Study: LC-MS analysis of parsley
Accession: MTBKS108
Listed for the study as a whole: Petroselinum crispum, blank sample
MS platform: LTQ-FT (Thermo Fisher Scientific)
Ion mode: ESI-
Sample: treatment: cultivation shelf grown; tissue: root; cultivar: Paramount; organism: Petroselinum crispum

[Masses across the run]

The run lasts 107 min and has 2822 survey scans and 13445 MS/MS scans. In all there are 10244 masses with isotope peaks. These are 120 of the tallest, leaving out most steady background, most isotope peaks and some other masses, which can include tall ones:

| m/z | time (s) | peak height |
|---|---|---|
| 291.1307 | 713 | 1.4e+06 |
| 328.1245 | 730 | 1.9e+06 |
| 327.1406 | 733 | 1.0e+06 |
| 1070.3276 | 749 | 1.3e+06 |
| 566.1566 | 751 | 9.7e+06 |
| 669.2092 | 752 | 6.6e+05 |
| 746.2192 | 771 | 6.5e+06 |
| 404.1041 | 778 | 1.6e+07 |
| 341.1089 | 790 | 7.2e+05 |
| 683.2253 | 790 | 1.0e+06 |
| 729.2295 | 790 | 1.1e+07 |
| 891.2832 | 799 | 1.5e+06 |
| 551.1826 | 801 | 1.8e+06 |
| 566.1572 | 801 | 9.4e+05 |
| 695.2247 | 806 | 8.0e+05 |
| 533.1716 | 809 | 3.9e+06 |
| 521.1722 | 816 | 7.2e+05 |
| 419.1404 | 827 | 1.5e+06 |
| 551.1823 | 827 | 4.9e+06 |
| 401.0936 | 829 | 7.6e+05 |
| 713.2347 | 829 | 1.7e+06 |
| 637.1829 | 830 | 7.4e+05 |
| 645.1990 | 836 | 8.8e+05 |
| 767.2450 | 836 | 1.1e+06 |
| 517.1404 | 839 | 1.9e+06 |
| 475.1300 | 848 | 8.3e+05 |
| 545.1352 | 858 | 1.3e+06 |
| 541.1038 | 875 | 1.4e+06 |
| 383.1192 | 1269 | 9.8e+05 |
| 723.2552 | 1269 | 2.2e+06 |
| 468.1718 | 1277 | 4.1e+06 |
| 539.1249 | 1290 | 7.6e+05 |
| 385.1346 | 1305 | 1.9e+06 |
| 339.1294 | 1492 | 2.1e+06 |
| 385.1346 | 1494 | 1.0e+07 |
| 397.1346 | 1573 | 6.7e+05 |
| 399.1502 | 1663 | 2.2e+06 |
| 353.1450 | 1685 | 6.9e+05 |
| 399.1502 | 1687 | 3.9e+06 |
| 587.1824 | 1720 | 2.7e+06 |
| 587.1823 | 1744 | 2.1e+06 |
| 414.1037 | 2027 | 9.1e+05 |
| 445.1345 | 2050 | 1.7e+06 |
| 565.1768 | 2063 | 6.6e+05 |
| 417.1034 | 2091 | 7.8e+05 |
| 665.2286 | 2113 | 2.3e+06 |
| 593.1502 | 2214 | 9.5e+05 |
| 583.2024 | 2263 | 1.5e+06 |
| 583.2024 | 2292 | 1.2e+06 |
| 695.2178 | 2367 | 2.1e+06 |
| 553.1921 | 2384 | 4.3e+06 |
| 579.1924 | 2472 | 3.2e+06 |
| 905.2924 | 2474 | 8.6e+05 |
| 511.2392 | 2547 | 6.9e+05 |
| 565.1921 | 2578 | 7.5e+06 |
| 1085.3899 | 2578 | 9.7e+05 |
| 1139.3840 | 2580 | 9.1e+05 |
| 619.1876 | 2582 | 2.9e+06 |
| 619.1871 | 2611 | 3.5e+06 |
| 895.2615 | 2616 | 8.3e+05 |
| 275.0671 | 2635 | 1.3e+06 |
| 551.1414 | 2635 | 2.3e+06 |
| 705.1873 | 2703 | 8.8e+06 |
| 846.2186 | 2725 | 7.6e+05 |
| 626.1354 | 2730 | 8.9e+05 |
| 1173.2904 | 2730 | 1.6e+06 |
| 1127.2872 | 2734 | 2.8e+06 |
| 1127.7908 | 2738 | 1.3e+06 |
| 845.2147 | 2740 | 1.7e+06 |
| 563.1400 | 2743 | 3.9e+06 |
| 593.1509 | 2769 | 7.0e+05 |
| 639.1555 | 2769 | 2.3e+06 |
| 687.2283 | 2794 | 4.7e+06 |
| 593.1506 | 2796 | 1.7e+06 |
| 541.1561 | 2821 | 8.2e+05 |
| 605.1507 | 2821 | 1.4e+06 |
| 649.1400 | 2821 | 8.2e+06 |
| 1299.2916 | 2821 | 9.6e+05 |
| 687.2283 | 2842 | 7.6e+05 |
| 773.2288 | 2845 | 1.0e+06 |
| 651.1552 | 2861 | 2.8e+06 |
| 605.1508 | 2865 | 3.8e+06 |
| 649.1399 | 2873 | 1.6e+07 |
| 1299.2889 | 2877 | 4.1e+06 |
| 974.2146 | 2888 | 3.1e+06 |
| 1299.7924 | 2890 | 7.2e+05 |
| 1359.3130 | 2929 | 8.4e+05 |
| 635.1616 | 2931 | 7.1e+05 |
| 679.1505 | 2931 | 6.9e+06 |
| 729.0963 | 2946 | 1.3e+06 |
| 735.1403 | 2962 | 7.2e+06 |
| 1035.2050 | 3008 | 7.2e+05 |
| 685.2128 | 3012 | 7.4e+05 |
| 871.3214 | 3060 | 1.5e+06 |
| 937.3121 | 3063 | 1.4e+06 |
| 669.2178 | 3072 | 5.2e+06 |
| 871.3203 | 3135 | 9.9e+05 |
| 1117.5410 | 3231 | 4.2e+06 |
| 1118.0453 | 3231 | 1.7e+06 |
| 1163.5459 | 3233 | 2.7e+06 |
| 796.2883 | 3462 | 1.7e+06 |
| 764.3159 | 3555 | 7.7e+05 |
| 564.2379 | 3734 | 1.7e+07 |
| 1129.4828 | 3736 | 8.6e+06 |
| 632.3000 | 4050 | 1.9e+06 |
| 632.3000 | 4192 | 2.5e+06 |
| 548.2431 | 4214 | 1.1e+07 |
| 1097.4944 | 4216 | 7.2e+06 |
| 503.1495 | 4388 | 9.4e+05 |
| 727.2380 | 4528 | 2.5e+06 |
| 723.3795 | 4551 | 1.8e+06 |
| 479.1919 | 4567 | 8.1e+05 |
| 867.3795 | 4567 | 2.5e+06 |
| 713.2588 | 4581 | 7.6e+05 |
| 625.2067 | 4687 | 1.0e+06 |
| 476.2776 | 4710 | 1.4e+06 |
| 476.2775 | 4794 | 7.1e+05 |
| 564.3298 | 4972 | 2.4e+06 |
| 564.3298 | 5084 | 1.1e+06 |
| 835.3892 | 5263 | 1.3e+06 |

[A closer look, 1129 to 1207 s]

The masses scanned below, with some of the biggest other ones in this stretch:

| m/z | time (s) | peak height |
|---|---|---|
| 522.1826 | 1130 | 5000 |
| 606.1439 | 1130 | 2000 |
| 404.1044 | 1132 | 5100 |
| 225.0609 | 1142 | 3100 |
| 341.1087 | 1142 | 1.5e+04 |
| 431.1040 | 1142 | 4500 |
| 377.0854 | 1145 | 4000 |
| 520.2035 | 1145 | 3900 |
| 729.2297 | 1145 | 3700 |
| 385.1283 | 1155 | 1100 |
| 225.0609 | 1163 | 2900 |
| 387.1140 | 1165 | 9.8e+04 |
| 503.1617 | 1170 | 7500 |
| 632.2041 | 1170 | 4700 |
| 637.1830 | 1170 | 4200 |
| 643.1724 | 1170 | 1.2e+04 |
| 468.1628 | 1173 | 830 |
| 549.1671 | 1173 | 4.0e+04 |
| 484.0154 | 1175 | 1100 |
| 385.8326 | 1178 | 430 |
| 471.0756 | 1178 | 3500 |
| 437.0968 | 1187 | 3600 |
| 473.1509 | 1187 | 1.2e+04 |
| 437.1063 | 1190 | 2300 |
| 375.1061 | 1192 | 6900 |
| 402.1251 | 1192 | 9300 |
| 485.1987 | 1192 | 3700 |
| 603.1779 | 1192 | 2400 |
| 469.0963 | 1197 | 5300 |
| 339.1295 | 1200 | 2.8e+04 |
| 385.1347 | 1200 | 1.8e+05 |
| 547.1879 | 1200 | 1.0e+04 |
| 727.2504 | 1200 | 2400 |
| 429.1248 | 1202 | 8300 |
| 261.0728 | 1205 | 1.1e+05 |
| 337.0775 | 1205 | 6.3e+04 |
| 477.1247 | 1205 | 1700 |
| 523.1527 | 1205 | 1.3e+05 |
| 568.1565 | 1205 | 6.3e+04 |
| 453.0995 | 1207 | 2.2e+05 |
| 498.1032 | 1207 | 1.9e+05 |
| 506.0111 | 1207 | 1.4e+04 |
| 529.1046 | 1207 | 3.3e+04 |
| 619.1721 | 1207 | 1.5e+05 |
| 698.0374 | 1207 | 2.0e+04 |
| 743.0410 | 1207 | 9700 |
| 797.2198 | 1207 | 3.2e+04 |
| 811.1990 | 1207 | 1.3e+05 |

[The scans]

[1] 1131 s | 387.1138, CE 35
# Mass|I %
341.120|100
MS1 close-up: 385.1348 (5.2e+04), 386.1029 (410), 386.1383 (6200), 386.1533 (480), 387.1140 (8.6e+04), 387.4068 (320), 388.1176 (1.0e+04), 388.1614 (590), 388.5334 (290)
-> Ion formula probably C13H23O13-. This scan alone may not settle the call. Some main peaks are unassigned, so the spectrum may be mixed.

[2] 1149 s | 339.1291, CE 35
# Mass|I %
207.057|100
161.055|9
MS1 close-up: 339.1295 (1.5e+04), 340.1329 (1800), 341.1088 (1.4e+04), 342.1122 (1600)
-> Ion formula probably C13H23O10-. Another ion of the same compound would help confirm this. Some main peaks are unassigned, so the spectrum may be mixed.

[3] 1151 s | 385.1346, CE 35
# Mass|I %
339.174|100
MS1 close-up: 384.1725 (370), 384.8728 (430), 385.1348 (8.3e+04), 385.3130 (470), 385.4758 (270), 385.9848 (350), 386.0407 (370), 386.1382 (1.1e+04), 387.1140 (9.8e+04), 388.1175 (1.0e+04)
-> Ion formula probably C14H25O12-. This scan alone may not settle the call. Some main peaks are unassigned, so the spectrum may be mixed.

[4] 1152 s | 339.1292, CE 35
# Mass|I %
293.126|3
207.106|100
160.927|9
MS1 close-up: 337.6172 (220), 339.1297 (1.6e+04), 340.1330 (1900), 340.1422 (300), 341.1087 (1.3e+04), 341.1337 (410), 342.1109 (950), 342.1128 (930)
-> Ion formula probably C13H23O10-. Another ion of the same compound would help confirm this. Some main peaks are unassigned, so the spectrum may be mixed.

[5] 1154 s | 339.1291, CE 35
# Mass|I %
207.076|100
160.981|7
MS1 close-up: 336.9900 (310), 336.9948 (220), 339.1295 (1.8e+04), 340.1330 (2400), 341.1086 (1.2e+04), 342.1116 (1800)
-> Ion formula probably C13H23O10-. Another ion of the same compound would help confirm this. Some main peaks are unassigned, so the spectrum may be mixed.

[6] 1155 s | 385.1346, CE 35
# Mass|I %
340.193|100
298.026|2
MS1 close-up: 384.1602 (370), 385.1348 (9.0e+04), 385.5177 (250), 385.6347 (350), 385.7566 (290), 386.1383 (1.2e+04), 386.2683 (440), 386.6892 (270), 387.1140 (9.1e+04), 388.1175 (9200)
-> Ion formula probably C14H25O12-. This scan alone may not settle the call. Some main peaks are unassigned, so the spectrum may be mixed.

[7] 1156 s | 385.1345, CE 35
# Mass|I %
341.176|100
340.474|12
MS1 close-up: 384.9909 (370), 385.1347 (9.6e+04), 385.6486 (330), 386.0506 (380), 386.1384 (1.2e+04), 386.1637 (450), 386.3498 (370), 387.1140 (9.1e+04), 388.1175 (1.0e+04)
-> Ion formula probably C14H25O12-. This scan alone may not settle the call. Some main peaks are unassigned, so the spectrum may be mixed.

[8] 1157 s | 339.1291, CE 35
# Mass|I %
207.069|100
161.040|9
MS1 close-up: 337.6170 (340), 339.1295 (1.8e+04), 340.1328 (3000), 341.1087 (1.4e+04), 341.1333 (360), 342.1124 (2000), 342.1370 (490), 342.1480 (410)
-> Ion formula probably C13H23O10-. Another ion of the same compound would help confirm this. Some main peaks are unassigned, so the spectrum may be mixed.

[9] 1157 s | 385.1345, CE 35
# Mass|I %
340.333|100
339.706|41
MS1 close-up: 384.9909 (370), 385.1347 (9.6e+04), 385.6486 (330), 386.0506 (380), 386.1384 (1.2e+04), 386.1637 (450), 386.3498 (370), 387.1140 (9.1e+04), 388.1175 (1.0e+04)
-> Ion formula probably C14H25O12-. This scan alone may not settle the call. Some main peaks are unassigned, so the spectrum may be mixed.

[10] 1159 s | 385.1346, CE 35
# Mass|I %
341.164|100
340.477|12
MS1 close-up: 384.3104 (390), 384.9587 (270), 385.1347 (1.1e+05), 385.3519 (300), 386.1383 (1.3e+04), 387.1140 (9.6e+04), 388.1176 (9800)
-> Ion formula probably C14H25O12-. This scan alone may not settle the call. Some main peaks are unassigned, so the spectrum may be mixed.

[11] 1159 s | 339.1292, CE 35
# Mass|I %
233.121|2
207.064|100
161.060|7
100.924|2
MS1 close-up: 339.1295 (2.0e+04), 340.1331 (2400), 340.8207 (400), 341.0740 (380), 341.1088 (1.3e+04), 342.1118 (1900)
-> Ion formula probably C13H23O10-. Another ion of the same compound would help confirm this. Some main peaks are unassigned, so the spectrum may be mixed.

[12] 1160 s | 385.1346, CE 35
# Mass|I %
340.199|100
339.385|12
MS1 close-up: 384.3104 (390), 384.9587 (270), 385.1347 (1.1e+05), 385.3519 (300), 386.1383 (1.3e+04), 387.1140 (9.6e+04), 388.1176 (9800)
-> Ion formula probably C14H25O12-. This scan alone may not settle the call. Some main peaks are unassigned, so the spectrum may be mixed.

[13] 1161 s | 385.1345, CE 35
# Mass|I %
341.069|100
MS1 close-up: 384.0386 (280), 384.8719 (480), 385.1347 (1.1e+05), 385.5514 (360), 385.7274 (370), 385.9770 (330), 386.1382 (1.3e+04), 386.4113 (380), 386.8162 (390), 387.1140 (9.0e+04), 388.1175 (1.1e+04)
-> Ion formula probably C14H25O12-. This scan alone may not settle the call.

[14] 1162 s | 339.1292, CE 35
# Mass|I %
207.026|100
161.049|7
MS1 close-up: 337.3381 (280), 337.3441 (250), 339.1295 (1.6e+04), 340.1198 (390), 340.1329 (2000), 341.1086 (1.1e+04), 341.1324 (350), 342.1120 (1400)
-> Ion formula probably C13H23O10-. Another ion of the same compound would help confirm this. Some main peaks are unassigned, so the spectrum may be mixed.

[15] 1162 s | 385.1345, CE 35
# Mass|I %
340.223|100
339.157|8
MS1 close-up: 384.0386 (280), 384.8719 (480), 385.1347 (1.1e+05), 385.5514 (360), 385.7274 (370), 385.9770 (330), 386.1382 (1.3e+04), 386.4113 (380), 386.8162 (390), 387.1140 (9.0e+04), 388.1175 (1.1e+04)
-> Ion formula probably C14H25O12-. This scan alone may not settle the call. Some main peaks are unassigned, so the spectrum may be mixed.

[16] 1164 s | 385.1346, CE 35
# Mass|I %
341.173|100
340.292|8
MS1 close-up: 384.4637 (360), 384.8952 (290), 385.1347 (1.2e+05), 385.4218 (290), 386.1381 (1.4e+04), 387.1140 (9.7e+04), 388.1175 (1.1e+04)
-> Ion formula probably C14H25O12-. This scan alone may not settle the call. Some main peaks are unassigned, so the spectrum may be mixed.

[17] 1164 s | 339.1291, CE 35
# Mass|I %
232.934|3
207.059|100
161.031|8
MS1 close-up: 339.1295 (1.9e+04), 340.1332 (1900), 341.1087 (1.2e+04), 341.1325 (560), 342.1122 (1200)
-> Ion formula probably C13H23O10-. Another ion of the same compound would help confirm this. Some main peaks are unassigned, so the spectrum may be mixed.

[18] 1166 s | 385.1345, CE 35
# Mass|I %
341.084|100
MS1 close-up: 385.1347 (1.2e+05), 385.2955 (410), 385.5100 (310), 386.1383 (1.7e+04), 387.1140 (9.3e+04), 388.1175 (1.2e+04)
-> Ion formula probably C14H25O12-. This scan alone may not settle the call. Some main peaks are unassigned, so the spectrum may be mixed.

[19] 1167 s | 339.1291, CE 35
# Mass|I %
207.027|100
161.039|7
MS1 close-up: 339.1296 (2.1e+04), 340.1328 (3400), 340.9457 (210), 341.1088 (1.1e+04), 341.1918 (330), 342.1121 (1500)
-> Ion formula probably C13H23O10-. Another ion of the same compound would help confirm this. Some main peaks are unassigned, so the spectrum may be mixed.

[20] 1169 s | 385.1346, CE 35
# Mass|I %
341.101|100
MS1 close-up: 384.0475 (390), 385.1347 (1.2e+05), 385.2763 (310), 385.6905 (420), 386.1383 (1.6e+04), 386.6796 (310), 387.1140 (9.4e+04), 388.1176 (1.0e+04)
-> Ion formula probably C14H25O12-. This scan alone may not settle the call. Some main peaks are unassigned, so the spectrum may be mixed.

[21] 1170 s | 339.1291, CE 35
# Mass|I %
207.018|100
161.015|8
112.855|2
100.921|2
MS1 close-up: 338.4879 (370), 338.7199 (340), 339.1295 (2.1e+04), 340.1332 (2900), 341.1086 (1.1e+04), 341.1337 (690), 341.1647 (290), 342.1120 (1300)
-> Ion formula probably C13H23O10-. Another ion of the same compound would help confirm this. Some main peaks are unassigned, so the spectrum may be mixed.

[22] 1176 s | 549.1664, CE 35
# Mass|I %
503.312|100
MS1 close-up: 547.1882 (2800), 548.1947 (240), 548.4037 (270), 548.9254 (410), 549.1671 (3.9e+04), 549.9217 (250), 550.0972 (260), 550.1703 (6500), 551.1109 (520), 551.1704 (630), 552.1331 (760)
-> Ion formula probably C19H33O18-. Some main peaks are unassigned, so the spectrum may be mixed.

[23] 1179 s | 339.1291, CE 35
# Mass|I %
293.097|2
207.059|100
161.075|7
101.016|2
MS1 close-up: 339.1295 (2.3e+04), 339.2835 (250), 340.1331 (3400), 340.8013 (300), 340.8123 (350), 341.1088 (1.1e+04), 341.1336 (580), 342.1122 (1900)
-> Tentative formulas, best first: C17H24ClN2OS- 0.11.

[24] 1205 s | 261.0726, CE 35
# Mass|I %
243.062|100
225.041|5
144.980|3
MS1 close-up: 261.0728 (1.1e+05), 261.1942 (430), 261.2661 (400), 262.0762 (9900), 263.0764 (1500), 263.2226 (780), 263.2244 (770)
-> Ion formula probably C9H13N2O7-. (p = 0.72). Likely class: Carboxylic acids and derivatives.
Fragment ions: 243.062 = C9H11N2O6- (H2O lost)
Chance of each structure for C9H14N2O7 [M-H]-: Glutamylaspartate, NC(CCC(=O)NC(CC(=O)O)C(=O)O)C(=O)O: 0.18 | NC(CCC(=O)O)C(=O)NC(CC(=O)O)C(=O)O: 0.07 | Asp-Glu, NC(CC(=O)O)C(=O)NC(CCC(=O)O)C(=O)O: 0.06 | other: 0.69

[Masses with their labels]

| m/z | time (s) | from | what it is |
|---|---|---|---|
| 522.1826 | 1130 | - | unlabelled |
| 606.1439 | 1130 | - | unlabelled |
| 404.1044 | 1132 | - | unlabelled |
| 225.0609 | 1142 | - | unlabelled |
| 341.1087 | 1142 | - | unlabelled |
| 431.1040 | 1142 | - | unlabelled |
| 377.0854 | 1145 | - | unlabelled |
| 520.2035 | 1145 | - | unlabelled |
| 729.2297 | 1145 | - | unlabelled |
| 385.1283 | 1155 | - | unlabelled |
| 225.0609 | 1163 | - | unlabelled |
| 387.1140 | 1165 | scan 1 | tentatively C13H23O13- (the spectrum may be mixed) |
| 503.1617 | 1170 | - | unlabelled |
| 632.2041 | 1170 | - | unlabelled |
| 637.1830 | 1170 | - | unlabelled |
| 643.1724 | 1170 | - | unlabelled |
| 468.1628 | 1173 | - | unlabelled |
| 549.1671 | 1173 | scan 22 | tentatively C19H33O18- (the spectrum may be mixed) |
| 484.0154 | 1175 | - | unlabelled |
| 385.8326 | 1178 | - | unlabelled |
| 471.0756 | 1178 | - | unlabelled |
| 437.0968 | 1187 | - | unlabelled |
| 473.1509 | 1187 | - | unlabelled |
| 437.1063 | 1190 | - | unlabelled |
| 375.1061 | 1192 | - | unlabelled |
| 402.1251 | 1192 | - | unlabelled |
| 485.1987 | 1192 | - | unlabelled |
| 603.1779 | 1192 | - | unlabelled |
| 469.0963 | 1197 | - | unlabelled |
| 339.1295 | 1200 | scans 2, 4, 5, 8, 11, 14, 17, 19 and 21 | tentatively C13H23O10- (the spectrum may be mixed) |
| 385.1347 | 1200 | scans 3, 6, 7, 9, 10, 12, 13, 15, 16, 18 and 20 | tentatively C14H25O12- (the spectrum may be mixed) |
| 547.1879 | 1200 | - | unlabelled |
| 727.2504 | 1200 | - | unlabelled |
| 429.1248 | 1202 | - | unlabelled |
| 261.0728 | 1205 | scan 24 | tentatively C9H13N2O7- |
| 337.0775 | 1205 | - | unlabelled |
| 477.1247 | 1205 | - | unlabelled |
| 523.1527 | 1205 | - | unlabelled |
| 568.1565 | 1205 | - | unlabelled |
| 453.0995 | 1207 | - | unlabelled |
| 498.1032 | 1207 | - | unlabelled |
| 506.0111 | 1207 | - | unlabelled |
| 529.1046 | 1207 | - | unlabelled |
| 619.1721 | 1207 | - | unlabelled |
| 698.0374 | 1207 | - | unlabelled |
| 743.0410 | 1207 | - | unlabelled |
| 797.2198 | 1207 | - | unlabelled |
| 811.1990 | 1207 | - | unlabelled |